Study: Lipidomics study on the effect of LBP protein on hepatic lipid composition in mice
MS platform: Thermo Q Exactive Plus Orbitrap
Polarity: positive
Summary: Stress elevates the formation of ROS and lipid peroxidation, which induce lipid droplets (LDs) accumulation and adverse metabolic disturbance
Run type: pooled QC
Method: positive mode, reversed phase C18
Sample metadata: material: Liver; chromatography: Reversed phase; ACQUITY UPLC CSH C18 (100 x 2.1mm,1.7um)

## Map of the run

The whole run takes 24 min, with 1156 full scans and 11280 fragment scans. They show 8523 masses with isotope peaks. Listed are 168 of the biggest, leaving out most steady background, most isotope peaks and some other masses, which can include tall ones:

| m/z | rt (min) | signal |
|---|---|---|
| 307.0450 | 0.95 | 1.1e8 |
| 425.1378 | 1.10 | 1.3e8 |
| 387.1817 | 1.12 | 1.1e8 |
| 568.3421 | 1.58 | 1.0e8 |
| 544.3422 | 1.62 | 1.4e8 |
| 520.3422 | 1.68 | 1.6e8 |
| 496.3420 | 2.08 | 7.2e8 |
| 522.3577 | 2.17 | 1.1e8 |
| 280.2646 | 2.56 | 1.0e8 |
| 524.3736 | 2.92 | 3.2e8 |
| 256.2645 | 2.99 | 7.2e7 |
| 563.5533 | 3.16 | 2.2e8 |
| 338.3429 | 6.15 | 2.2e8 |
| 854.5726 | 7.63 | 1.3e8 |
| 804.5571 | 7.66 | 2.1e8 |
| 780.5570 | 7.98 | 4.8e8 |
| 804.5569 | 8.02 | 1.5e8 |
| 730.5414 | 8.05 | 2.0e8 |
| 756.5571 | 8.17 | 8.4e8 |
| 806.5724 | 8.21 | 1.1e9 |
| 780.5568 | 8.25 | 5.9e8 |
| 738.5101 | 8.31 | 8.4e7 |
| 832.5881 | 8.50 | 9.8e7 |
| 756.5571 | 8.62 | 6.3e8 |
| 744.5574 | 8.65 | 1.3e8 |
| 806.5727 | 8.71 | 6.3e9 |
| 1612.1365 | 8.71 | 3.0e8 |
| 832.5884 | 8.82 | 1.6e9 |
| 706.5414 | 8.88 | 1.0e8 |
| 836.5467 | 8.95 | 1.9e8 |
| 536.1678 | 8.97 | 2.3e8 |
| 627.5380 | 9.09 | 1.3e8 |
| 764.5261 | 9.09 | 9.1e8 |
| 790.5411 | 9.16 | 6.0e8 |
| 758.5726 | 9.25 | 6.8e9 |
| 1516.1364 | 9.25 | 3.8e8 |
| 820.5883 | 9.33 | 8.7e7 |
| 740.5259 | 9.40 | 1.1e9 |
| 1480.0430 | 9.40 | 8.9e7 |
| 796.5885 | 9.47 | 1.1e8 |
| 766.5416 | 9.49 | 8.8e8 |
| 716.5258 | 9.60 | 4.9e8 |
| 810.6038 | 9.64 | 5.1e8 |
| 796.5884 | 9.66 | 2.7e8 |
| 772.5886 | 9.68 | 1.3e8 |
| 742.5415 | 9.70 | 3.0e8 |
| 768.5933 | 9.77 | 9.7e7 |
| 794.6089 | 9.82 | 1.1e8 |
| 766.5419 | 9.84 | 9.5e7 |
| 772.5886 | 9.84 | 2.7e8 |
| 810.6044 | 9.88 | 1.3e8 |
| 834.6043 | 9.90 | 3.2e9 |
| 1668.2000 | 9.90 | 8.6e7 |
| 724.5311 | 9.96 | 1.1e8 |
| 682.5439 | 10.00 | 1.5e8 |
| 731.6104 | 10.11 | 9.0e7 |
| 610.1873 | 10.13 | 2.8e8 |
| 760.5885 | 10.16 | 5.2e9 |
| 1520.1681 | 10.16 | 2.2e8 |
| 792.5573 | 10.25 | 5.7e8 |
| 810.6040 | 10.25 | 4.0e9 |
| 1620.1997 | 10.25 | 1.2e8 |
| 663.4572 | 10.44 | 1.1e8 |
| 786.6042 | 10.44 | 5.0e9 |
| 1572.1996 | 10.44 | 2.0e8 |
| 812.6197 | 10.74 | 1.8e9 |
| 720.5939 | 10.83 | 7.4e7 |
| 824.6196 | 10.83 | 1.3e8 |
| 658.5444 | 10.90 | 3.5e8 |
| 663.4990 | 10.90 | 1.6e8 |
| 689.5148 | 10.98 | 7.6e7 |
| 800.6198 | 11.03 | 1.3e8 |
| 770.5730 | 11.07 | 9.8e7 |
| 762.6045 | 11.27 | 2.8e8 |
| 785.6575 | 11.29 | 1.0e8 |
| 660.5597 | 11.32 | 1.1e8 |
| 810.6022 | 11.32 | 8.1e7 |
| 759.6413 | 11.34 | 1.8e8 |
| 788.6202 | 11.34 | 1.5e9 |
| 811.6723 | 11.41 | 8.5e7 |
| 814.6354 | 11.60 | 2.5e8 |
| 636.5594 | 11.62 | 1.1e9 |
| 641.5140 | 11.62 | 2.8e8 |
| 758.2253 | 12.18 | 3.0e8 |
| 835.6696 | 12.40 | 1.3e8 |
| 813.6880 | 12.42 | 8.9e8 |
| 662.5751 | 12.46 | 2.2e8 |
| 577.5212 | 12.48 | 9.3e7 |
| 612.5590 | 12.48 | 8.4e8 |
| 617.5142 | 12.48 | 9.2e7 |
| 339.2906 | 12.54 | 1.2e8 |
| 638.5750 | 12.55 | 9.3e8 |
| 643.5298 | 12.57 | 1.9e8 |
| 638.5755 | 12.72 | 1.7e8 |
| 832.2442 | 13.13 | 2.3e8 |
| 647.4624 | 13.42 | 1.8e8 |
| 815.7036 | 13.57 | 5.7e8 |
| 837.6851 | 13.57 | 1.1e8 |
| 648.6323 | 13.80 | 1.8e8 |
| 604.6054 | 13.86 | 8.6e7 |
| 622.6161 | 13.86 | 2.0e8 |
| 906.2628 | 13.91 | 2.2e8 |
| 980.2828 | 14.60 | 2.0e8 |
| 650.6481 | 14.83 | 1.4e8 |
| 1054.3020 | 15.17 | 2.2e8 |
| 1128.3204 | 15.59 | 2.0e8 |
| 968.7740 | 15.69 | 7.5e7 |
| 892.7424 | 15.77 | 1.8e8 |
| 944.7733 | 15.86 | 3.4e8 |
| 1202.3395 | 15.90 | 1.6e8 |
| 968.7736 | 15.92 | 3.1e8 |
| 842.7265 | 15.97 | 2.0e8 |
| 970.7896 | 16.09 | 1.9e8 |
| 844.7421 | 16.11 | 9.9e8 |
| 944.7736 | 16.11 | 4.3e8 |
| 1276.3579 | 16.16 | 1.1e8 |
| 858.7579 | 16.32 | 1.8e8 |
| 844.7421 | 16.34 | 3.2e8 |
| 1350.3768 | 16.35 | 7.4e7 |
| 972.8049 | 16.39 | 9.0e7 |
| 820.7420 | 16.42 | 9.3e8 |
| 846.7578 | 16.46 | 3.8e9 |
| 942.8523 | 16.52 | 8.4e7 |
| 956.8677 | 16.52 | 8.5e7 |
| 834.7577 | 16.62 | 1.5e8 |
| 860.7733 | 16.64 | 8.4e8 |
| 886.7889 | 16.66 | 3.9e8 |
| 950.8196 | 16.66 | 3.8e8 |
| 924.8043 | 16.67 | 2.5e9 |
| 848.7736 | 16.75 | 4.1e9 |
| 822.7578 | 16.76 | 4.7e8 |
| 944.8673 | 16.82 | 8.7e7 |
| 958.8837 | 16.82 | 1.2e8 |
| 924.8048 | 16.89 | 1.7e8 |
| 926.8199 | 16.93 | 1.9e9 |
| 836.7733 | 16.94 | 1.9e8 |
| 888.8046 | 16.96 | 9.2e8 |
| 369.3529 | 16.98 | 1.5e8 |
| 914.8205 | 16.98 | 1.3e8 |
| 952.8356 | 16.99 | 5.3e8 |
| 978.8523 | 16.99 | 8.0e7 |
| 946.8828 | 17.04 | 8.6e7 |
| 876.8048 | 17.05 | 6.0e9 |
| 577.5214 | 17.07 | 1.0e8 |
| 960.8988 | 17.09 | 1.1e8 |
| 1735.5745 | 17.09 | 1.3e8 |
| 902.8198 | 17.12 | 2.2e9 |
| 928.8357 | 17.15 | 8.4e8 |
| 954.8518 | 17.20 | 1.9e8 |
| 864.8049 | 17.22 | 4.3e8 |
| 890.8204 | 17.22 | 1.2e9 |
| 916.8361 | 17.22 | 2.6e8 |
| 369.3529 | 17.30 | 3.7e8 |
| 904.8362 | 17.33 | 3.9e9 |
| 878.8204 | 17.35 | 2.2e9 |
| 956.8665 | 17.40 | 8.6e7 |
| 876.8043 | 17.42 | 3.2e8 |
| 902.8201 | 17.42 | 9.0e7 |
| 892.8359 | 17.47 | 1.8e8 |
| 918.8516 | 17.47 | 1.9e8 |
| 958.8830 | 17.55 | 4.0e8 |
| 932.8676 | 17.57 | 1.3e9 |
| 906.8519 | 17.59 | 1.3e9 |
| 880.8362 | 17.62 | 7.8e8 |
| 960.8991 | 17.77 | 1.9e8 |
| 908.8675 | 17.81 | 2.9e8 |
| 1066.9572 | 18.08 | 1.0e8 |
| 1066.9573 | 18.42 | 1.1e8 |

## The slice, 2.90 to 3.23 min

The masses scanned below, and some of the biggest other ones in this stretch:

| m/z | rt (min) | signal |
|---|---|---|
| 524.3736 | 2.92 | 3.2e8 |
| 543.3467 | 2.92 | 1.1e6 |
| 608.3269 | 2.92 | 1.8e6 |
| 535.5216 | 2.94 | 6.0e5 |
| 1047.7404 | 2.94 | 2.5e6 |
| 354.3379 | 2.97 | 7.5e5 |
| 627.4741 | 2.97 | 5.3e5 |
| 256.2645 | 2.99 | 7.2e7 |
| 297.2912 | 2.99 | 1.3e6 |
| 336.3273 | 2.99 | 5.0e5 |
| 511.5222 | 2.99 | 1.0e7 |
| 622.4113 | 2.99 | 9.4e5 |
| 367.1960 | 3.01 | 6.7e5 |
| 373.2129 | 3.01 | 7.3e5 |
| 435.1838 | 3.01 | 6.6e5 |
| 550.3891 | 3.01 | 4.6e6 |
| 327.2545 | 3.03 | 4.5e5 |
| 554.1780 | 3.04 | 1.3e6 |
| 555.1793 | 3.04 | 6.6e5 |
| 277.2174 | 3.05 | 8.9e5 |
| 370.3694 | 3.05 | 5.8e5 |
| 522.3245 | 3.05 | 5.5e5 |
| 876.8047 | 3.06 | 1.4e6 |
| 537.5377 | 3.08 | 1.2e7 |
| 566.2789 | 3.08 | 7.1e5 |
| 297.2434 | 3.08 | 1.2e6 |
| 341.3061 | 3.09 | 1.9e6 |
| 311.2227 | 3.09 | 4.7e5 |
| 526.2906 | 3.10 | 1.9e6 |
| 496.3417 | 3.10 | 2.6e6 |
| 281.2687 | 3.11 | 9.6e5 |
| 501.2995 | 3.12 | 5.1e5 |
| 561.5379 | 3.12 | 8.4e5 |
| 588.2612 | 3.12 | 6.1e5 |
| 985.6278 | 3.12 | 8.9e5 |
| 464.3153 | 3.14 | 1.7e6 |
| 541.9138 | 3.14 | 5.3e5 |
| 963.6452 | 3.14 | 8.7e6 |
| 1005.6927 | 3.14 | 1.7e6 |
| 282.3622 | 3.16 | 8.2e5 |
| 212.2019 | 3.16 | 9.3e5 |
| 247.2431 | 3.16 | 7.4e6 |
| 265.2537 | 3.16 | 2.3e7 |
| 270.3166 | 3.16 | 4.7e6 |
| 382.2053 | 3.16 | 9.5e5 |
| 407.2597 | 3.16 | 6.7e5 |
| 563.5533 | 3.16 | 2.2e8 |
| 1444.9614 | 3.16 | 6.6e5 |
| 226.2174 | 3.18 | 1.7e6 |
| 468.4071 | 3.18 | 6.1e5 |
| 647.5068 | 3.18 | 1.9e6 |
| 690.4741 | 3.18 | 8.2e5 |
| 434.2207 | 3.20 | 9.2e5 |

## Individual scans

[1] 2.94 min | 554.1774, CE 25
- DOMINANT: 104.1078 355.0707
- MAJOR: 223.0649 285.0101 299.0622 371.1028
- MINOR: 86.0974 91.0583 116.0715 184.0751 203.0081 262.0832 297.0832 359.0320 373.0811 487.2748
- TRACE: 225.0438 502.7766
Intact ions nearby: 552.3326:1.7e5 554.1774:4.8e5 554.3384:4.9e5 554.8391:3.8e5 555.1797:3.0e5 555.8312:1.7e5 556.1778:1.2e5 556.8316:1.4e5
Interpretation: Reads as siloxane background ion. Confidence 0.95. The spectrum may be mixed.

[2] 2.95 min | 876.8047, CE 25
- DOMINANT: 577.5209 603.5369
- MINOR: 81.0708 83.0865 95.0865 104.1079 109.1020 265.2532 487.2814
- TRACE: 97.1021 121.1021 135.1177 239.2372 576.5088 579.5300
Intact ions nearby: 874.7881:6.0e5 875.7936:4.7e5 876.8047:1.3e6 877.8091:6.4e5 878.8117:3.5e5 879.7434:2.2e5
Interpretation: Ion formula C55H106NO6+; adduct and structure open.

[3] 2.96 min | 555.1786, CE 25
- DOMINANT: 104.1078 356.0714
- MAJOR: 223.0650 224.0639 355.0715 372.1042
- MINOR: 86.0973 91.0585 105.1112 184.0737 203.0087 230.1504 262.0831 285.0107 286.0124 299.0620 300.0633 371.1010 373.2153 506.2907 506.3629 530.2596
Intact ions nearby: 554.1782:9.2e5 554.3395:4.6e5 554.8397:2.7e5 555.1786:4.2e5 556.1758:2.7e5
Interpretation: Small ions: 104.1078 C5H14NO+, 86.0973 C5H12N+. Commonly read as 104.1078 (choline), though other structures fit. Formula: undetermined. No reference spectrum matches.

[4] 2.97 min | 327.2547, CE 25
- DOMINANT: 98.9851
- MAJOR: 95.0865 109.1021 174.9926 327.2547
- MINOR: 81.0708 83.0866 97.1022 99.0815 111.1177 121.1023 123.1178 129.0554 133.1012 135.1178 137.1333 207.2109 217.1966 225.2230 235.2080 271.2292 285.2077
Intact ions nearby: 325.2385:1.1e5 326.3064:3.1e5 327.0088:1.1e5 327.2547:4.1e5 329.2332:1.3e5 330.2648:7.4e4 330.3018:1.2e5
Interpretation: Ion formula C19H35O4+; adduct and structure open. This scan alone may not settle the call.

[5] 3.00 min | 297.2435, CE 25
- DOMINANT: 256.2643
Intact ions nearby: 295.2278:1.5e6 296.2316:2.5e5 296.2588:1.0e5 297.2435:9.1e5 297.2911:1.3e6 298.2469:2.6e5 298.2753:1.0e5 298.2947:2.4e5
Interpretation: Tentative composition C18H33O3+. This scan alone may not settle the call. Some main peaks are unassigned, so the spectrum may be mixed. The spectrum may be mixed.

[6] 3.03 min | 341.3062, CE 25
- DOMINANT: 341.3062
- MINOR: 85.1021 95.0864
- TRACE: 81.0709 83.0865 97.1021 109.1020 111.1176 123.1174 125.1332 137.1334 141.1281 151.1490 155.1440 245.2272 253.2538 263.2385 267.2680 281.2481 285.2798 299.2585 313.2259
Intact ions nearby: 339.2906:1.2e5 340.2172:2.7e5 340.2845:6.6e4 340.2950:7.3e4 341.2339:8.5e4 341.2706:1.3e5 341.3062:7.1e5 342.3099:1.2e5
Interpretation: Ion formula C21H41O3+; adduct and structure open. Confidence 1.00. Class: Glycerolipids.
Peak formulas, by exact mass: m/z 81.0709 C6H9+; m/z 83.0865 C6H11+; m/z 85.1021 C6H13+; m/z 95.0864 C7H11+; m/z 97.1021 C7H13+; m/z 109.1020 C8H13+; m/z 111.1176 C8H15+; m/z 123.1174 C9H15+; m/z 125.1332 C9H17+; m/z 137.1334 C10H17+; m/z 141.1281 C9H17O+; m/z 151.1490 C11H19+; m/z 155.1440 C10H19O+; m/z 253.2538 C17H33O+ (loss of C4H8O2); m/z 263.2385 C18H31O+; m/z 341.3062 C21H41O3+ (precursor)

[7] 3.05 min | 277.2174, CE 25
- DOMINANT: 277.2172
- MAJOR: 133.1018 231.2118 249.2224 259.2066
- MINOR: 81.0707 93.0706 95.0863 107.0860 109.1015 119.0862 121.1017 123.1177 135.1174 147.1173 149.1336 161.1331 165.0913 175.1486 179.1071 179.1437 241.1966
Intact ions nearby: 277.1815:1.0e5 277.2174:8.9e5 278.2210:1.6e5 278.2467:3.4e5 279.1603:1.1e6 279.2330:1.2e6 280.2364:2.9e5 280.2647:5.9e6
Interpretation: Ion formula C18H29O2+; adduct and structure open. Confidence 1.00.
Peak formulas, by exact mass: m/z 81.0707 C6H9+; m/z 93.0706 C7H9+; m/z 95.0863 C7H11+; m/z 107.0860 C8H11+; m/z 109.1015 C8H13+; m/z 119.0862 C9H11+; m/z 123.1177 C9H15+; m/z 133.1018 C10H13+; m/z 135.1174 C10H15+; m/z 147.1173 C11H15+; m/z 149.1336 C11H17+; m/z 161.1331 C12H17+; m/z 175.1486 C13H19+; m/z 179.1437 C12H19O+ (loss of C6H10O); m/z 231.2118 C17H27+ (loss of CH2O2); m/z 241.1966 C18H25+ (loss of 2 H2O); m/z 249.2224 C17H29O+ (loss of CO); m/z 277.2172 C18H29O2+ (precursor)

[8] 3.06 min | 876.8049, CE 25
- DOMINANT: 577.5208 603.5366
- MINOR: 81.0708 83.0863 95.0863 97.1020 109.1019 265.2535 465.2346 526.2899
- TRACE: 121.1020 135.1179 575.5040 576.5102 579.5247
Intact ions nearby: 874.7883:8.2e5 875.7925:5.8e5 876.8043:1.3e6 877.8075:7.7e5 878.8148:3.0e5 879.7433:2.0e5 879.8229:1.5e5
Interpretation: [M+NH4]+ of TG 52:2, C55H102O6 (rule-based lipid annotation). Sum composition; the individual chains are not resolved.
Peak formulas, by exact mass: m/z 81.0708 C6H9+; m/z 83.0863 C6H11+; m/z 95.0863 C7H11+; m/z 97.1020 C7H13+; m/z 109.1019 C8H13+

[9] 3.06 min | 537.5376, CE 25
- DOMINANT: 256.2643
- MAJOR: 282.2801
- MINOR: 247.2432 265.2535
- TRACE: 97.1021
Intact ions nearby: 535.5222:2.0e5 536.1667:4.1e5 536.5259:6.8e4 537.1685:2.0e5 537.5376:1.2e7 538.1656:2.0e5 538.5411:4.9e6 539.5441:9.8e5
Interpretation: Ion formula C34H69N2O2+; adduct and structure open.

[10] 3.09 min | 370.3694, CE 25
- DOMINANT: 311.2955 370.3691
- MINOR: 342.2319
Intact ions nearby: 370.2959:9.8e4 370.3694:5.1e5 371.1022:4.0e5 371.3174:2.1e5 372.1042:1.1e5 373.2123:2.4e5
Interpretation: Ion formula C23H48NO2+; adduct and structure open. This scan alone may not settle the call.

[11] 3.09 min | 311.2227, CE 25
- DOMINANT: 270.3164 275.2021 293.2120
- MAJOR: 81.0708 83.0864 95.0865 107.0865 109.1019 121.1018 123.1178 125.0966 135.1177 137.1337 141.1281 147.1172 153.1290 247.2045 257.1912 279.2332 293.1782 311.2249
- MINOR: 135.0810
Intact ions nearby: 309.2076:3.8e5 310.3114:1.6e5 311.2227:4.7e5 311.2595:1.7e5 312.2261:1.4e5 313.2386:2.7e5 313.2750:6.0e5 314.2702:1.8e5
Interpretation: Ion formula C18H31O4+; adduct and structure open. Confidence 1.00.
Peak formulas, by exact mass: m/z 81.0708 C6H9+; m/z 83.0864 C6H11+; m/z 95.0865 C7H11+; m/z 107.0865 C8H11+; m/z 109.1019 C8H13+; m/z 123.1178 C9H15+; m/z 125.0966 C8H13O+; m/z 135.0810 C9H11O+; m/z 135.1177 C10H15+; m/z 137.1337 C10H17+; m/z 141.1281 C9H17O+; m/z 147.1172 C11H15+; m/z 153.1290 C10H17O+; m/z 257.1912 C18H25O+ (loss of 3 H2O); m/z 275.2021 C18H27O2+ (loss of 2 H2O); m/z 311.2249 C18H31O4+ (precursor)

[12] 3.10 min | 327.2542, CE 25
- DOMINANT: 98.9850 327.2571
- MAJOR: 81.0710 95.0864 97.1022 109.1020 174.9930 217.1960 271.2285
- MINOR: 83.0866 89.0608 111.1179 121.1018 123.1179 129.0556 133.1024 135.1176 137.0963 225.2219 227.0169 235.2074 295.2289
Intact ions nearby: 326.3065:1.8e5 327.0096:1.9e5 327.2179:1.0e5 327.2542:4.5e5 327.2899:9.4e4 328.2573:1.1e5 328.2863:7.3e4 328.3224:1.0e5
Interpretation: Ion formula C19H35O4+; adduct and structure open. This scan alone may not settle the call. Confidence 0.95.
Peak formulas, by exact mass: m/z 81.0710 C6H9+; m/z 83.0866 C6H11+; m/z 95.0864 C7H11+; m/z 97.1022 C7H13+; m/z 109.1020 C8H13+; m/z 111.1179 C8H15+; m/z 123.1179 C9H15+; m/z 129.0556 C6H9O3+; m/z 133.1024 C10H13+; m/z 135.1176 C10H15+; m/z 137.0963 C9H13O+; m/z 217.1960 C16H25+; m/z 235.2074 C16H27O+ (loss of C3H8O3); m/z 271.2285 C16H31O3+ (loss of C3H4O); m/z 295.2289 C18H31O3+ (loss of CH4O); m/z 327.2571 C19H35O4+ (precursor)

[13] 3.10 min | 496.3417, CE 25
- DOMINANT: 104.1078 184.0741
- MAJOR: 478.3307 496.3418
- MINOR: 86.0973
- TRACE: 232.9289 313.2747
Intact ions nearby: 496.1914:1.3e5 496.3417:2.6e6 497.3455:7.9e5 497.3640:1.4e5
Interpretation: [M+H]+ of LPC 16:0, C24H50NO7P (rule-based lipid annotation). The spectrum gives chain length, not branching or attachment site.
Peak formulas, by exact mass: m/z 86.0973 C5H12N+; m/z 104.1078 C5H14NO+; m/z 184.0741 C5H15NO4P+; m/z 496.3418 C24H51NO7P+ (precursor)

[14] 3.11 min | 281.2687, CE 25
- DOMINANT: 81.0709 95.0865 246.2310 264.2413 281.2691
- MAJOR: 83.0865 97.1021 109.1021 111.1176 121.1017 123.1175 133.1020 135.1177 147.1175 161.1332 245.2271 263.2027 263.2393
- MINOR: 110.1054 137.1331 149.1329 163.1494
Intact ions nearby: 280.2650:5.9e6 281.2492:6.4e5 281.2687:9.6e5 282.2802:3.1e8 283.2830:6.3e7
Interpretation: Ion formula C18H34NO+; adduct and structure open. The selected precursor is its M+1 isotope peak. Confidence 0.98.

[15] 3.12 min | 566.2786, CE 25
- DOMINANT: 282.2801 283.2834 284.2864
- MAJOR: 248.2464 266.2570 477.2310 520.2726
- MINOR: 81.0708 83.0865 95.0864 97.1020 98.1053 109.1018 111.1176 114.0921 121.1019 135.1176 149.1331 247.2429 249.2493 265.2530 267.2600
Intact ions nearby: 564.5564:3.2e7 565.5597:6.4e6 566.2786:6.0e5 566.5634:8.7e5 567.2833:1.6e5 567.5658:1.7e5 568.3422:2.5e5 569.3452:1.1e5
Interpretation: Small ions: 149.1331 C11H17+, 135.1176 C10H15+, 114.0921 C6H12NO+, 111.1176 C8H15+, 109.1018 C8H13+, 97.1020 C7H13+, 95.0864 C7H11+, 83.0865 C6H11+, 81.0708 C6H9+. Formula: undetermined. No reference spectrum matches. The spectrum may be mixed.

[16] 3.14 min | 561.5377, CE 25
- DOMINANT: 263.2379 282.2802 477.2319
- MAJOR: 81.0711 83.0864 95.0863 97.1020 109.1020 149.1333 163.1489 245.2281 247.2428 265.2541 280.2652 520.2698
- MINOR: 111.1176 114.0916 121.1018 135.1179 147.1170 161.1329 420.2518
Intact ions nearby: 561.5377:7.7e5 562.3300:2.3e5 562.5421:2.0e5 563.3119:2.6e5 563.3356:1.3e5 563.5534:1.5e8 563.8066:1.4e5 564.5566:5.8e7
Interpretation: Small ions: 163.1489 C12H19+, 149.1333 C11H17+, 135.1179 C10H15+, 111.1176 C8H15+, 109.1020 C8H13+, 97.1020 C7H13+, 95.0863 C7H11+, 83.0864 C6H11+, 81.0711 C6H9+. Formula: undetermined. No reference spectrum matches.

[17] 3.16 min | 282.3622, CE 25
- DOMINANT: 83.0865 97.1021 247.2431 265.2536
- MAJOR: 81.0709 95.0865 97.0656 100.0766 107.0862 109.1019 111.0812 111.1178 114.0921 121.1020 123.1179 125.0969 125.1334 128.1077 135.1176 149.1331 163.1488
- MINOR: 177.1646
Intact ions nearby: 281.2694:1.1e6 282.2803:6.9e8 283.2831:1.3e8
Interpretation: Small ions: 81.0709 C6H9+. Formula: undetermined. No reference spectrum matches. The spectrum may be mixed.

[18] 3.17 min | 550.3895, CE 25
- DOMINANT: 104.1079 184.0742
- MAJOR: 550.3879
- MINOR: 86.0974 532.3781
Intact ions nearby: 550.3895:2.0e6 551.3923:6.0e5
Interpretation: Lipid: LPC 20:1 (C28H56NO7P, [M+H]+). The chain is known only by its carbons and double bonds.
Peak formulas, by exact mass: m/z 86.0974 C5H12N+; m/z 104.1079 C5H14NO+; m/z 184.0742 C5H15NO4P+; m/z 550.3879 C28H57NO7P+ (precursor)

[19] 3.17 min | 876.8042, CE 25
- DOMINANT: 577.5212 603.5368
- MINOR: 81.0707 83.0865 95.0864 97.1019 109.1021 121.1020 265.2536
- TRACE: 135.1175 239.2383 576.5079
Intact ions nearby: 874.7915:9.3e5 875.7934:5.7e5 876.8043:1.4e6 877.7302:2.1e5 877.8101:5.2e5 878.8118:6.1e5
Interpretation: Level 3: TG 52:2 | C55H102O6 | [M+NH4]+.
Peak formulas, by exact mass: m/z 81.0707 C6H9+; m/z 83.0865 C6H11+; m/z 95.0864 C7H11+; m/z 97.1019 C7H13+; m/z 109.1021 C8H13+

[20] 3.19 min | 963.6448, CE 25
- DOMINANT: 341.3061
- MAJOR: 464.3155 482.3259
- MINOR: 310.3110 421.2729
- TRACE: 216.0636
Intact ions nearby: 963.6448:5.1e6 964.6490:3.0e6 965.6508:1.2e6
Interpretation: Ion formula C46H97N2O14P2+; adduct and structure open.

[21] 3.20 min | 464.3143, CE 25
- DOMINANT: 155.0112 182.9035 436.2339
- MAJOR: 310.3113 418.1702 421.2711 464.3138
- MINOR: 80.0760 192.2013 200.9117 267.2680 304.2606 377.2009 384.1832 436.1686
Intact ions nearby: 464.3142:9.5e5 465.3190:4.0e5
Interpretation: Elutes with scan 20, whose fragments include this mass, so it may be a piece formed before the scan. From this scan alone: Tentative composition C23H47NO6P+. Some main peaks are unassigned, so the spectrum may be mixed.

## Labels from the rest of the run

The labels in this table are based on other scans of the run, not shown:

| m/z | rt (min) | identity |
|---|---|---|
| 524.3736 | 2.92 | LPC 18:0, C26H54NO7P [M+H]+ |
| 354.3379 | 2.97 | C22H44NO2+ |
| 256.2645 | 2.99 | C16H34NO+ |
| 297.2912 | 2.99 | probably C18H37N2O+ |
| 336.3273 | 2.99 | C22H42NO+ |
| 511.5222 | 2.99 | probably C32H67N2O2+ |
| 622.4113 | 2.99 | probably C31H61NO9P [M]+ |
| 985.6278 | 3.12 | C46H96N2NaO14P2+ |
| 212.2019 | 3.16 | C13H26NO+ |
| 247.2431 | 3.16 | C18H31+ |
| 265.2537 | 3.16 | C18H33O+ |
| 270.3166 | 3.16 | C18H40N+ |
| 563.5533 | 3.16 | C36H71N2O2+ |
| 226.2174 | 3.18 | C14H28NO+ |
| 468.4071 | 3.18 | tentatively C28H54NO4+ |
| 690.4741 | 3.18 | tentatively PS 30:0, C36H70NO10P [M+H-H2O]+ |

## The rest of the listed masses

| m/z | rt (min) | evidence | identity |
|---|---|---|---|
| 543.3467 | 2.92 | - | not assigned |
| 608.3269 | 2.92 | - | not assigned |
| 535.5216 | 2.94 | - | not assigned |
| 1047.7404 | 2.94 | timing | probably [2M+H]+ of the molecule that gives 524.3736 (LPC 18:0) |
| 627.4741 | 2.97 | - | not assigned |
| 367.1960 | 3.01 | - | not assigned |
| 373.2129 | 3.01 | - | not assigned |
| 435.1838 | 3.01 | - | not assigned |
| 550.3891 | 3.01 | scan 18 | LPC 20:1, C28H56NO7P [M+H]+ |
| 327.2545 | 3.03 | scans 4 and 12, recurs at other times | probably C19H35O4+ (perhaps background, or a peak's tail) |
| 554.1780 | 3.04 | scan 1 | probably a siloxane background ion |
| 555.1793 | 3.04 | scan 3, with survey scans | probably an isotope peak of 554.1780 |
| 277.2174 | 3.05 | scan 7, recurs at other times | C18H29O2+ (perhaps background, or a peak's tail) |
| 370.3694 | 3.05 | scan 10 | probably C23H48NO2+ |
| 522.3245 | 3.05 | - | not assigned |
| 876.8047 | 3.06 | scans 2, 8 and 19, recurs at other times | TG 52:2, C55H102O6 [M+NH4]+ (perhaps background, or a peak's tail) |
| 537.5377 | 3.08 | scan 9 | probably C34H69N2O2+ |
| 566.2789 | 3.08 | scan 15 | not assigned |
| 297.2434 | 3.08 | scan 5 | tentatively C18H33O3+ (the spectrum may be mixed) |
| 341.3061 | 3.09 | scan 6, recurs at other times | C21H41O3+ (perhaps background, or a peak's tail) |
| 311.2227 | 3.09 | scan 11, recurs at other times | C18H31O4+ (perhaps background, or a peak's tail) |
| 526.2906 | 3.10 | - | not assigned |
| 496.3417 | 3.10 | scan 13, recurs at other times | LPC 16:0, C24H50NO7P [M+H]+ (perhaps background, or a peak's tail) |
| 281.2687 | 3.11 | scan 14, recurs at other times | perhaps an isotope peak of C18H34NO+ (perhaps background, or a peak's tail) |
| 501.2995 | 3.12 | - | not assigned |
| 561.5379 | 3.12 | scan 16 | not assigned |
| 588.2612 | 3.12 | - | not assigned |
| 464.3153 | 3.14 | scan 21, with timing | C23H47NO6P+, probably an in-source fragment of the molecule that gives 963.6452 (C46H97N2O14P2+) |
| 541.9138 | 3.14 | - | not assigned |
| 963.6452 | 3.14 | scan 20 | probably C46H97N2O14P2+ |
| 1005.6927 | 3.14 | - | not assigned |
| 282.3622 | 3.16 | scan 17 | not assigned |
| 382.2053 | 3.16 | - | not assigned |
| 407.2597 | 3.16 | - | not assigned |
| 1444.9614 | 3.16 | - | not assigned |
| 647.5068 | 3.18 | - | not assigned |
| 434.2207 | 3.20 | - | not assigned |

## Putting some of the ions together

- At 2.92 min, 2 masses probably come from one molecule, LPC 18:0 (C26H54NO7P): 524.3736 [M+H]+ and 1047.7404 [2M+H]+.